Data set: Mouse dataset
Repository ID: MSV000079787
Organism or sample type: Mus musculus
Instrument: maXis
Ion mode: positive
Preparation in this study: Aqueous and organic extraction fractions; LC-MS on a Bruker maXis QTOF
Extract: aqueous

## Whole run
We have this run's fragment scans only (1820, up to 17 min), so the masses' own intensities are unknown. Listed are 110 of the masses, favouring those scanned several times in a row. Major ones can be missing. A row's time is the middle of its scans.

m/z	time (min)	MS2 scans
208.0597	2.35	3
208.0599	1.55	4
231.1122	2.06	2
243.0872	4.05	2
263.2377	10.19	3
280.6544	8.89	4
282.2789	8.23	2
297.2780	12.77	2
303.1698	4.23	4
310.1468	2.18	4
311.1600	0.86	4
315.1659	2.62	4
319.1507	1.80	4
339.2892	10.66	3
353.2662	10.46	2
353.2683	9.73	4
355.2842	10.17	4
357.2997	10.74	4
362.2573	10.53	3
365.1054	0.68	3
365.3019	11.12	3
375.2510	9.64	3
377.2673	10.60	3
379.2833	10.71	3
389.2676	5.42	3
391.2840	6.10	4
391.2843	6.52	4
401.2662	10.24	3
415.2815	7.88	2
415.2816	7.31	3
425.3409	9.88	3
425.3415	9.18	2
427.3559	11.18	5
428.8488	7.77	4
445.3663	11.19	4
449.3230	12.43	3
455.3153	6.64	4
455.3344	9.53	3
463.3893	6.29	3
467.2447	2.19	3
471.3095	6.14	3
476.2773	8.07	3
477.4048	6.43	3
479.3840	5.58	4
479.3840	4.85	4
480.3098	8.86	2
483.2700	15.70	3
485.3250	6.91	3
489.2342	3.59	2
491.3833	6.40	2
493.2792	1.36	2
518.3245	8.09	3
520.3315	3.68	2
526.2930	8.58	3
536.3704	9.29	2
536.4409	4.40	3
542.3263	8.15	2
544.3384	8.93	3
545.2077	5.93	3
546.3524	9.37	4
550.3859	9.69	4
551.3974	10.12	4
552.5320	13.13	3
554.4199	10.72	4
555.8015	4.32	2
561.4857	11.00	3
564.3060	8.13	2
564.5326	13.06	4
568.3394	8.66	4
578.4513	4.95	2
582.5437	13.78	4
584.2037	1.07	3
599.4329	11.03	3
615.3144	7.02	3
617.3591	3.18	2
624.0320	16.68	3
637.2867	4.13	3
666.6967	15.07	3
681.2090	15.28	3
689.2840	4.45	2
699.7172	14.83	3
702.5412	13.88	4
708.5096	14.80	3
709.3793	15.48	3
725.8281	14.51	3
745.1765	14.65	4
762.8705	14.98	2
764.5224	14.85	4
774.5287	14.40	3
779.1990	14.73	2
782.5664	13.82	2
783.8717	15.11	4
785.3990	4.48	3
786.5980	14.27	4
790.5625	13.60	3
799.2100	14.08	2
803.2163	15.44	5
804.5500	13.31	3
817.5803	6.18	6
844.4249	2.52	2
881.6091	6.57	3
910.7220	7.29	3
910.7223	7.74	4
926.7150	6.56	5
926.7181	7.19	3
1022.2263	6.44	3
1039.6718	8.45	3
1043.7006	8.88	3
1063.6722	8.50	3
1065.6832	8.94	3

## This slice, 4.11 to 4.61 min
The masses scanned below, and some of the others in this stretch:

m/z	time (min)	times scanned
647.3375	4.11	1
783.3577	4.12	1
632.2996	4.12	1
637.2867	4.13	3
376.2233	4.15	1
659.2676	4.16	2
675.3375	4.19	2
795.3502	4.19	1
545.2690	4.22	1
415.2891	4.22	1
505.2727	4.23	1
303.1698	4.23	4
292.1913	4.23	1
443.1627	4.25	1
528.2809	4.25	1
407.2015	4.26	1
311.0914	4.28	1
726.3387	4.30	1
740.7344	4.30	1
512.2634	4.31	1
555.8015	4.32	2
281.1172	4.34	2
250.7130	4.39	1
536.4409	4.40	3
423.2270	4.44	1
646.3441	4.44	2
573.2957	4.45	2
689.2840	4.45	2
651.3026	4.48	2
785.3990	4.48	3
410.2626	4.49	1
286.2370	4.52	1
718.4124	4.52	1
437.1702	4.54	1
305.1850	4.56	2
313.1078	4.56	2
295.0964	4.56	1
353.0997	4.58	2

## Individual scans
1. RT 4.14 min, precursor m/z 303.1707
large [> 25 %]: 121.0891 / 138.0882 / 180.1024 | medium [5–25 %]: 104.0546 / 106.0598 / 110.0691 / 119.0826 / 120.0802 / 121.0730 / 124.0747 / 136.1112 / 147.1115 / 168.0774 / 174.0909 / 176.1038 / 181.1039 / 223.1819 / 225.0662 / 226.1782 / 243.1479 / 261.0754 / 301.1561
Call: Ion formula probably C17H23N2O3+. A better scan would help confirm this.

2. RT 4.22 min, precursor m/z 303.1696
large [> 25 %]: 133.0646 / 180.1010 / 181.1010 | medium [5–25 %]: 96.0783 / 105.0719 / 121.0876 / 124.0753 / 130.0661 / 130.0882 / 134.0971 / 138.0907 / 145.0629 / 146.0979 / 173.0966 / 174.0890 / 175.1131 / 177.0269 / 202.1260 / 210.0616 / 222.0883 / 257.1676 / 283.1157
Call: Ion C17H23N2O3+, likely [M+H]+ of C17H22N2O3; structure open.
Peak formulas, by exact mass: m/z 121.0876 C8H11N+•; m/z 124.0753 C7H10NO+; m/z 133.0646 C9H9O+; m/z 138.0907 C8H12NO+; m/z 180.1010 C10H14NO2+; m/z 181.1010 C14H13+

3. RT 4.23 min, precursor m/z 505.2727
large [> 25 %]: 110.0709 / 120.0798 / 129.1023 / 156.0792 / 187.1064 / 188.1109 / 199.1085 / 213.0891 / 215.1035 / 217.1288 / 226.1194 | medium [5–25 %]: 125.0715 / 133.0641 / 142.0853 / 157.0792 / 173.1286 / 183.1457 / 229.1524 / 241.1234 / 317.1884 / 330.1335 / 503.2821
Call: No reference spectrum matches. No formula scored well. Small ions: 156.0792 C11H10N+, 129.1023 C6H13N2O+, 120.0798 C8H10N+.

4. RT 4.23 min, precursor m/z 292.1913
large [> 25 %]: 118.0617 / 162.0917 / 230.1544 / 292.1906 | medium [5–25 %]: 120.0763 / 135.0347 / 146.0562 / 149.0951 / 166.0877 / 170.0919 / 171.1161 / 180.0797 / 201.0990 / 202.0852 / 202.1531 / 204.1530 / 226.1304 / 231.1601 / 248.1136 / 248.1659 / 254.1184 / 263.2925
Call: Ion formula probably C17H26NO3+. A better scan would help confirm this.

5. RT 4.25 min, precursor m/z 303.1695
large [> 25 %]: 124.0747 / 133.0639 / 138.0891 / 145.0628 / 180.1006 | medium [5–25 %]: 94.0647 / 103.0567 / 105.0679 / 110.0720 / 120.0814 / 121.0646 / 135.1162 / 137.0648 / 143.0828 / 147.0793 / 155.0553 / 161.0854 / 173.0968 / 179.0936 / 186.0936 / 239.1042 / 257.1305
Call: Ion formula probably C17H23N2O3+.
Peak formulas, by exact mass: m/z 94.0647 C6H8N+; m/z 121.0646 C8H9O+; m/z 124.0747 C7H10NO+; m/z 133.0639 C9H9O+; m/z 135.1162 C10H15+; m/z 147.0793 C10H11O+; m/z 179.0936 C10H13NO2+•; m/z 180.1006 C10H14NO2+; m/z 239.1042 C16H15O2+

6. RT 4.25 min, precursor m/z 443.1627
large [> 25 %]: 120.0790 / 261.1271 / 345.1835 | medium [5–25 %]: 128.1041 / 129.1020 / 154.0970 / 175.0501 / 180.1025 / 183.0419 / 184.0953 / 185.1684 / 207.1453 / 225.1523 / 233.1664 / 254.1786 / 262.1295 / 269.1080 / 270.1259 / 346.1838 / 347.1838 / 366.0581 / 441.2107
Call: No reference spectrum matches. No formula scored well. Losses from the precursor: H3PO4 to 345.1835. Small ions: 129.1020 C6H13N2O+.

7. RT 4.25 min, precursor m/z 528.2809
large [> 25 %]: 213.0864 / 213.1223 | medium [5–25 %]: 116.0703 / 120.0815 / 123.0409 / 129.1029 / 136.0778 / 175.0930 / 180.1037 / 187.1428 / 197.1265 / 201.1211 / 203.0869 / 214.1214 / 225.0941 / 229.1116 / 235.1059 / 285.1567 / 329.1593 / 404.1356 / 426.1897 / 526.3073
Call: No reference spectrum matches. No formula scored well. Small ions: 116.0703 C5H10NO2+.

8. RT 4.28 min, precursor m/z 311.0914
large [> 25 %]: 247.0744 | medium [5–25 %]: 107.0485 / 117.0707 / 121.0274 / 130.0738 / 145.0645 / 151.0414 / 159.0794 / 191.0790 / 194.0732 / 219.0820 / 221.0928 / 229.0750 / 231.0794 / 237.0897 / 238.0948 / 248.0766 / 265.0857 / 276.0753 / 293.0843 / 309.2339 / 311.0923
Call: Ion C18H15O5+, likely [M+H]+ of C18H14O5; structure open.
Peak formulas, by exact mass: m/z 107.0485 C7H7O+; m/z 121.0274 C7H5O2+; m/z 145.0645 C10H9O+; m/z 159.0794 C11H11O+; m/z 231.0794 C17H11O+; m/z 237.0897 C16H13O2+; m/z 247.0744 C17H11O2+; m/z 265.0857 C17H13O3+; m/z 311.0923 precursor

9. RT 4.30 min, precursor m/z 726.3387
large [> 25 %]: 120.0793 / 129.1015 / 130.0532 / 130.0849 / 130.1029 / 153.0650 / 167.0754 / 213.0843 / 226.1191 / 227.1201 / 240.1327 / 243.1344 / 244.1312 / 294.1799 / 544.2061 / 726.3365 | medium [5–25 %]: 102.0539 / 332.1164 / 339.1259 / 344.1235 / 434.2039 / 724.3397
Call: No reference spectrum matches. No formula scored well. Small ions: 102.0539 C4H8NO2+.

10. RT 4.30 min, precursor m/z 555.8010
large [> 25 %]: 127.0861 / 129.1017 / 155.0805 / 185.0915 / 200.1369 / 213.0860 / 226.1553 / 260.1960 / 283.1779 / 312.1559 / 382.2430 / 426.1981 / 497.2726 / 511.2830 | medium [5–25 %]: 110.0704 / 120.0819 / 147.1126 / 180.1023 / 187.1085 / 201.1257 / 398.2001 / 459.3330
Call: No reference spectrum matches. No formula scored well. Small ions: 110.0704 C5H8N3+.

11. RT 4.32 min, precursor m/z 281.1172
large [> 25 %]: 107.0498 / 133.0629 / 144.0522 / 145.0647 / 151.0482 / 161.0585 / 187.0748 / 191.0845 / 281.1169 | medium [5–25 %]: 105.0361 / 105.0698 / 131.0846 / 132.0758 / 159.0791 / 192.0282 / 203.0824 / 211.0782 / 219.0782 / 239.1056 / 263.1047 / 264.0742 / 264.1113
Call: Composition C18H17O3+; not identified further.

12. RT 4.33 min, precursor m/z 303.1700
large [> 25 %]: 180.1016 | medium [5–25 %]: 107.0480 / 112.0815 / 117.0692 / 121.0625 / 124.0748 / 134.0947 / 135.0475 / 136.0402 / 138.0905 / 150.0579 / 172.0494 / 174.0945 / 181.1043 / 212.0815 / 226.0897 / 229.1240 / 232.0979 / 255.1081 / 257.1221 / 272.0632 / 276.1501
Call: Ion C17H23N2O3+, likely [M+H]+ of C17H22N2O3; structure open.
Peak formulas, by exact mass: m/z 107.0480 C7H7O+; m/z 117.0692 C9H9+; m/z 124.0748 C7H10NO+; m/z 138.0905 C8H12NO+; m/z 180.1016 C10H14NO2+

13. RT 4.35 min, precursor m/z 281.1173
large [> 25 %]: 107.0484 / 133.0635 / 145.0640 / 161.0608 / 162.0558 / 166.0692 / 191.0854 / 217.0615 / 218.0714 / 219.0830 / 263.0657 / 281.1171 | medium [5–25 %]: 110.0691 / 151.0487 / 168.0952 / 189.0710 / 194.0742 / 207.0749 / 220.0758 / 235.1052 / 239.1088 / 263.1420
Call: Ion formula probably C18H17O3+. Some main peaks are unassigned, so the spectrum may be mixed.

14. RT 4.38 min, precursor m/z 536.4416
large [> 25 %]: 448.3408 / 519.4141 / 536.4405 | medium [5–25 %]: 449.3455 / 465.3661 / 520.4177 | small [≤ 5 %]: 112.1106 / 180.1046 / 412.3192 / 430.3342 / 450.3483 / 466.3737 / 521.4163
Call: Ion formula probably C31H58N3O4+.
Peak formulas, by exact mass: m/z 112.1106 C7H14N+; m/z 448.3408 C27H46NO4+; m/z 465.3661 C27H49N2O4+; m/z 519.4141 C31H55N2O4+; m/z 536.4405 precursor

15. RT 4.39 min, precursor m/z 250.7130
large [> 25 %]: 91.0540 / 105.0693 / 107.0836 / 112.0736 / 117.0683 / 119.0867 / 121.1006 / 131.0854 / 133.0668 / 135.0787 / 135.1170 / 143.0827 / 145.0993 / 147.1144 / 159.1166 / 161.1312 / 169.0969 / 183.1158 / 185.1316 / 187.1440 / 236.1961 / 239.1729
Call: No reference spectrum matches. No formula scored well.

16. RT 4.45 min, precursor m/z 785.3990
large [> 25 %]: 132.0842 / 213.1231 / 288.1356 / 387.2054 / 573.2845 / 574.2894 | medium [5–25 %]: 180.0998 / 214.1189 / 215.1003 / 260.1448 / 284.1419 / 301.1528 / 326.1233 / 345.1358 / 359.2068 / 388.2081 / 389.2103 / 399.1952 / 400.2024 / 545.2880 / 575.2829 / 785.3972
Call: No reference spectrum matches. No formula scored well.

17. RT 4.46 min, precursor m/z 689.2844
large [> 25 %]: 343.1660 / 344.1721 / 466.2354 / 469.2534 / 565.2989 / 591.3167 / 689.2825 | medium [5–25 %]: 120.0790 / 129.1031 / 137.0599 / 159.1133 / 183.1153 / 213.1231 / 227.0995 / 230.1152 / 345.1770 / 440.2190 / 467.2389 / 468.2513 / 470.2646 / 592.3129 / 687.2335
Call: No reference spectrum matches. No formula scored well. Small ions: 137.0599 C8H9O2+.

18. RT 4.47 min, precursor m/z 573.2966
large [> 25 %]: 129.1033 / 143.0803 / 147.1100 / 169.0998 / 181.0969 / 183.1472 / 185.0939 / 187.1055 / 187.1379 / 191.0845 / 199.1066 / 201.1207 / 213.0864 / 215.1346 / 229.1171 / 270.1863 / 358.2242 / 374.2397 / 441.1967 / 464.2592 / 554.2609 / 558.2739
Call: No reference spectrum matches. No formula scored well. Small ions: 169.0998 C13H13+, 143.0803 C6H11N2O2+.

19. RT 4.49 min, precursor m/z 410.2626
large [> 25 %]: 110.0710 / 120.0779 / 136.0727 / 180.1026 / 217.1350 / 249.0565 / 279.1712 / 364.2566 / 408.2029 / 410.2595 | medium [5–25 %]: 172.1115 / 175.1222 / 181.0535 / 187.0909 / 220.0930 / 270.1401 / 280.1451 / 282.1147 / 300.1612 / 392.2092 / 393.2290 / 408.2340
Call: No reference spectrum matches. No formula scored well. Losses from the precursor: CH2O2 to 364.2566. Small ions: 172.1115 C12H14N+.

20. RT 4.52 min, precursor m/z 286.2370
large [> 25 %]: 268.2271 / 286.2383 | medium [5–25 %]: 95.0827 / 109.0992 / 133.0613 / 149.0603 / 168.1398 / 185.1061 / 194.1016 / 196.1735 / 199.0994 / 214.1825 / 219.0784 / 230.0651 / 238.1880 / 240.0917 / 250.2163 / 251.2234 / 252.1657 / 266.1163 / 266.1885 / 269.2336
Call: Composition C16H32NO3+; not identified further.
Peak formulas, by exact mass: m/z 250.2163 C16H28NO+; m/z 268.2271 C16H30NO2+; m/z 286.2383 precursor

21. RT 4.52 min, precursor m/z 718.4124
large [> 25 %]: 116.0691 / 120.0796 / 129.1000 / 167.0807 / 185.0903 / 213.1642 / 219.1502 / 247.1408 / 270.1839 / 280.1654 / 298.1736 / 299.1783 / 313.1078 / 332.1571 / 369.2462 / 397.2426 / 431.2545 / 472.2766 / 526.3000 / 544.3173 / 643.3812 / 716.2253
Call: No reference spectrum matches. No formula scored well. Losses from the precursor: C2H5NO2 to 643.3812. Small ions: 120.0796 C8H10N+.

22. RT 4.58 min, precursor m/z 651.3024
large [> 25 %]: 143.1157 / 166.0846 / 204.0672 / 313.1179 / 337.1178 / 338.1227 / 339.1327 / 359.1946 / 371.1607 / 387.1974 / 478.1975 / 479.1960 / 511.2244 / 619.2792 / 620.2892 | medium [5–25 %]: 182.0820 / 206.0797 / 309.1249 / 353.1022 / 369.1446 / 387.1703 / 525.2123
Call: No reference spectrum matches. No formula scored well.

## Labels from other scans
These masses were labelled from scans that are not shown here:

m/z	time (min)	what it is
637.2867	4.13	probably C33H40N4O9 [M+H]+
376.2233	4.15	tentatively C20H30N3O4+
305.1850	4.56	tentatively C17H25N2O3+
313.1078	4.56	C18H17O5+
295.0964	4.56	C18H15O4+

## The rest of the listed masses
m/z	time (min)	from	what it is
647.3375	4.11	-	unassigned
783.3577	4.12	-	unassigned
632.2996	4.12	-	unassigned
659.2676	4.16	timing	probably [M+Na]+ of the molecule that gives 637.2867 (C33H40N4O9)
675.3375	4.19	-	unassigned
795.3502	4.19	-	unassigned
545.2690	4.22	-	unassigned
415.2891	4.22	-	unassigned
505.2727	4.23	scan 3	unassigned
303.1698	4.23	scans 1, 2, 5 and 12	probably C17H22N2O3 [M+H]+
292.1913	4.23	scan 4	tentatively C17H26NO3+
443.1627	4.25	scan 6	unassigned
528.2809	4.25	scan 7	unassigned
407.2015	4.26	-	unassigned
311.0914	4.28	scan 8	probably C18H14O5 [M+H]+
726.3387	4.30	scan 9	unassigned
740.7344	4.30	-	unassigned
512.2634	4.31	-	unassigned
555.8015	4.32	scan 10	unassigned
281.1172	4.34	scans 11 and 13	probably C18H17O3+
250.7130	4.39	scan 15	unassigned
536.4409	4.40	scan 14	tentatively C31H58N3O4+
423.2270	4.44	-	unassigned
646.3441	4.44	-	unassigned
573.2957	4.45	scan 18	unassigned
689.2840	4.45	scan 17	unassigned
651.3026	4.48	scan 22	unassigned
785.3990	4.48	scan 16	unassigned
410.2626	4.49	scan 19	unassigned
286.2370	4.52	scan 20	C16H32NO3+
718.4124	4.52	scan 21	unassigned
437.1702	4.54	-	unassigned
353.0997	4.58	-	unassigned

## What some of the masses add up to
- At 4.13 min, 2 masses probably come from one molecule, C33H40N4O9: 637.2867 [M+H]+ and 659.2676 [M+Na]+.